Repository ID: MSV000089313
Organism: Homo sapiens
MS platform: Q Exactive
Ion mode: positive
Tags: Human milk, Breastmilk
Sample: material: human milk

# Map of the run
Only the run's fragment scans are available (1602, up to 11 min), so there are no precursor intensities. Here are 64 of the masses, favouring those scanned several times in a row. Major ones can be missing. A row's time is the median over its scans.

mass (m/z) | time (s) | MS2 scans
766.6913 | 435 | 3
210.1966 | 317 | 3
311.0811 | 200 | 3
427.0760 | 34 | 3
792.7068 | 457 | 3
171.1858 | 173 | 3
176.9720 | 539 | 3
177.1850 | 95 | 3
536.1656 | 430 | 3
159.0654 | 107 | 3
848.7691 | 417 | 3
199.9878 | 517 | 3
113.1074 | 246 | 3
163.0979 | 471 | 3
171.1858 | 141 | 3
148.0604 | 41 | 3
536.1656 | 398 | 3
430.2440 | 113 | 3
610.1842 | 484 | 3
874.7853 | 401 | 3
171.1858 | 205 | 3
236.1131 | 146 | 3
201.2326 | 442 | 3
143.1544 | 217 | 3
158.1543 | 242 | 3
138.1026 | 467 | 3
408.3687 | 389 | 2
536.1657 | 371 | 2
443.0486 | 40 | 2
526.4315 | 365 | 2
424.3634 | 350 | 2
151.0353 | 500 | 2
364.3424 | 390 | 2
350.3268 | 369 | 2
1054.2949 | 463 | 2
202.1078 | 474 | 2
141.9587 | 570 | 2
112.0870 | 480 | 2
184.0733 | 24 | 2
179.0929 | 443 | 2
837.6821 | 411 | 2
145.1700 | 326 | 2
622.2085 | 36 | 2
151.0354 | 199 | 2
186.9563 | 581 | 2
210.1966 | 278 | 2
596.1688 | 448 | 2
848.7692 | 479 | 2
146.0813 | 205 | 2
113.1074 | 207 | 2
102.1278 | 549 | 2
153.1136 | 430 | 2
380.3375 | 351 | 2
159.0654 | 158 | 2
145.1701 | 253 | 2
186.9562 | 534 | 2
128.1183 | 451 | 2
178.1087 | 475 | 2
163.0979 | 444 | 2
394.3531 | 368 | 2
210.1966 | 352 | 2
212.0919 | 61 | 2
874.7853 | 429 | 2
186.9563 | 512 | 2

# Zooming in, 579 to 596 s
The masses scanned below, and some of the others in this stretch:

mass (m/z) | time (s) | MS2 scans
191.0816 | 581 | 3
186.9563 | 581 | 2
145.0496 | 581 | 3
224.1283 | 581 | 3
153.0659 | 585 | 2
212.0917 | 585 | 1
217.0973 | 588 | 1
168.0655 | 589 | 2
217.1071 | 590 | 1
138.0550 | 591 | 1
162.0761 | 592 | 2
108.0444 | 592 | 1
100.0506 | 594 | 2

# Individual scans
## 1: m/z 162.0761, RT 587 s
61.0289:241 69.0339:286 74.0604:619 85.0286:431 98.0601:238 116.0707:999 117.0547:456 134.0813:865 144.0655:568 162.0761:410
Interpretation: Composition C6H12NO4+; not identified further. Estimated probability 1.00.
Peak formulas, by exact mass: 61.0289 C2H5O2+ | 69.0339 C4H5O+ (loss of C2H7NO3) | 74.0604 C3H8NO+ (loss of C3H4O3) | 85.0286 C4H5O2+ (loss of C2H7NO2) | 98.0601 C5H8NO+ (loss of CH2O2 + H2O) | 116.0707 C5H10NO2+ (loss of CH2O2) | 117.0547 C5H9O3+ (loss of CH3NO) | 134.0813 C5H12NO3+ (loss of CO) | 144.0655 C6H10NO3+ (loss of H2O) | 162.0761 C6H12NO4+ precursor

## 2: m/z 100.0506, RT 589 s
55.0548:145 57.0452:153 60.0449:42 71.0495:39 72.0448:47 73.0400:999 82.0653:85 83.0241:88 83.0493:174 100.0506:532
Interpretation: Ion C3H6N3O+, likely [M+H]+ of C3H5N3O; structure open. Estimated probability 0.98.
Peak formulas, by exact mass: 57.0452 C2H5N2+ (loss of HNCO) | 60.0449 C2H6NO+ (loss of CN2) | 73.0400 C2H5N2O+ (loss of HCN) | 83.0241 C3H3N2O+ (loss of NH3) | 100.0506 C3H6N3O+ precursor
Candidates for C3H5N3O [M+H]+, with the chance of each: cyanomethylurea, N#CCNC(N)=O: 0.13 | 5-amino-1H-imidazol-4-ol, Nc1[nH]cnc1O: 0.07 | N=C1OC(=N)C1N (in silico): 0.06 | 4-amino-1,3-dihydroimidazol-2-one, Nc1c[nH]c(=O)[nH]1: 0.05 | 2,5-dihydro-1H-1,3,5-triazin-6-one, O=C1NC=NCN1: 0.05 | not listed: 0.64

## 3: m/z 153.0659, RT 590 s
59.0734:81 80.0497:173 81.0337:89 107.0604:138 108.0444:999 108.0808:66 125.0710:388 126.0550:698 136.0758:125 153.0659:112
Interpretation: Ion C7H9N2O2+, likely [M+H]+ of C7H8N2O2; structure open. Estimated probability 0.85.
Peak formulas, by exact mass: 80.0497 C5H6N+ (loss of C2H3NO2) | 81.0337 C5H5O+ (loss of C2H4N2O) | 107.0604 C6H7N2+ (loss of CH2O2) | 108.0444 C6H6NO+ (loss of CH3NO) | 125.0710 C6H9N2O+ (loss of CO) | 126.0550 C6H8NO2+ (loss of HCN) | 153.0659 C7H9N2O2+ precursor

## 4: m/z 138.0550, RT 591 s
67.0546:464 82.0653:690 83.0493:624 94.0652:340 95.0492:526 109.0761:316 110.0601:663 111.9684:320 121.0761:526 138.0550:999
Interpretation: Composition C7H8NO2+; not identified further. Estimated probability 0.99.
Peak formulas, by exact mass: 67.0546 C5H7+ (loss of C2HNO2) | 82.0653 C5H8N+ (loss of C2O2) | 83.0493 C5H7O+ (loss of C2HNO) | 94.0652 C6H8N+ (loss of CO2) | 95.0492 C6H7O+ (loss of HNCO) | 110.0601 C6H8NO+ (loss of CO) | 138.0550 C7H8NO2+ precursor

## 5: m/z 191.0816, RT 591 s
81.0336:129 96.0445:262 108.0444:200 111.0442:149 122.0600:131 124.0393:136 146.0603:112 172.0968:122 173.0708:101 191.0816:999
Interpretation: Composition C10H11N2O2+; not identified further. Estimated probability 0.98.
Peak formulas, by exact mass: 81.0336 C5H5O+ | 96.0445 C5H6NO+ (loss of C5H5NO) | 108.0444 C6H6NO+ (loss of C4H5NO) | 111.0442 C6H7O2+ (loss of C4H4N2) | 122.0600 C7H8NO+ (loss of C3H3NO) | 124.0393 C6H6NO2+ (loss of C4H5N) | 146.0603 C9H8NO+ (loss of CH3NO) | 173.0708 C10H9N2O+ (loss of H2O) | 191.0816 C10H11N2O2+ precursor

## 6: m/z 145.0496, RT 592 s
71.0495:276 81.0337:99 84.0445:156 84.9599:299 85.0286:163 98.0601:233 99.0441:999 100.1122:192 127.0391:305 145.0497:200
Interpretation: Composition C6H9O4+; not identified further. Estimated probability 1.00.
Peak formulas, by exact mass: 71.0495 C4H7O+ (loss of C2H2O3) | 81.0337 C5H5O+ (loss of CH2O2 + H2O) | 85.0286 C4H5O2+ (loss of C2H4O2) | 99.0441 C5H7O2+ (loss of CH2O2) | 127.0391 C6H7O3+ (loss of H2O) | 145.0497 C6H9O4+ precursor

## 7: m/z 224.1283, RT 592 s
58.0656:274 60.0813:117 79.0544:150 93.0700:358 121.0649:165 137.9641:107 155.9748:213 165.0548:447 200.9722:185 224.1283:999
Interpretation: Composition C12H18NO3+; not identified further. Estimated probability 1.00.
Peak formulas, by exact mass: 58.0656 C3H8N+ | 60.0813 C3H10N+ | 79.0544 C6H7+ | 93.0700 C7H9+ | 121.0649 C8H9O+ | 165.0548 C9H9O3+ (loss of C3H9N) | 224.1283 C12H18NO3+ precursor

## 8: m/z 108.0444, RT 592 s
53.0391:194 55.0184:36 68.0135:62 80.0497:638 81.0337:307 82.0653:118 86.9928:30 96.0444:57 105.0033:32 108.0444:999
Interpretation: Composition C6H6NO+; not identified further. Estimated probability 0.99.
Peak formulas, by exact mass: 53.0391 C4H5+ (loss of C2HNO) | 55.0184 C3H3O+ (loss of C3H3N) | 68.0135 C3H2NO+ (loss of C3H4) | 80.0497 C5H6N+ (loss of CO) | 81.0337 C5H5O+ (loss of HCN) | 108.0444 C6H6NO+ precursor

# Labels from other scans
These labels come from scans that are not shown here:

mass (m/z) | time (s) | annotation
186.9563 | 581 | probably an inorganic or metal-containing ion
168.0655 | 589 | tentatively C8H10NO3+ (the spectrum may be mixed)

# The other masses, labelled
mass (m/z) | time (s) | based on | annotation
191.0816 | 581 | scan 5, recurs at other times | C10H11N2O2+ (perhaps background, or a peak's tail)
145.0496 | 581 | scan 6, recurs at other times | C6H9O4+ (perhaps background, or a peak's tail)
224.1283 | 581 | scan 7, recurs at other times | C12H18NO3+ (perhaps background, or a peak's tail)
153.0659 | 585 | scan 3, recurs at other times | probably C7H8N2O2 [M+H]+ (perhaps background, or a peak's tail)
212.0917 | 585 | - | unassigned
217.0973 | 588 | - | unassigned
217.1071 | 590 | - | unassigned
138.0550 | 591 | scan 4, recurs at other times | C7H8NO2+ (perhaps background, or a peak's tail)
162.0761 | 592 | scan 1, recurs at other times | C6H12NO4+ (perhaps background, or a peak's tail)
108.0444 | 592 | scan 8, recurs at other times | C6H6NO+ (perhaps background, or a peak's tail)
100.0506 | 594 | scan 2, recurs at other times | probably C3H5N3O [M+H]+ (perhaps background, or a peak's tail)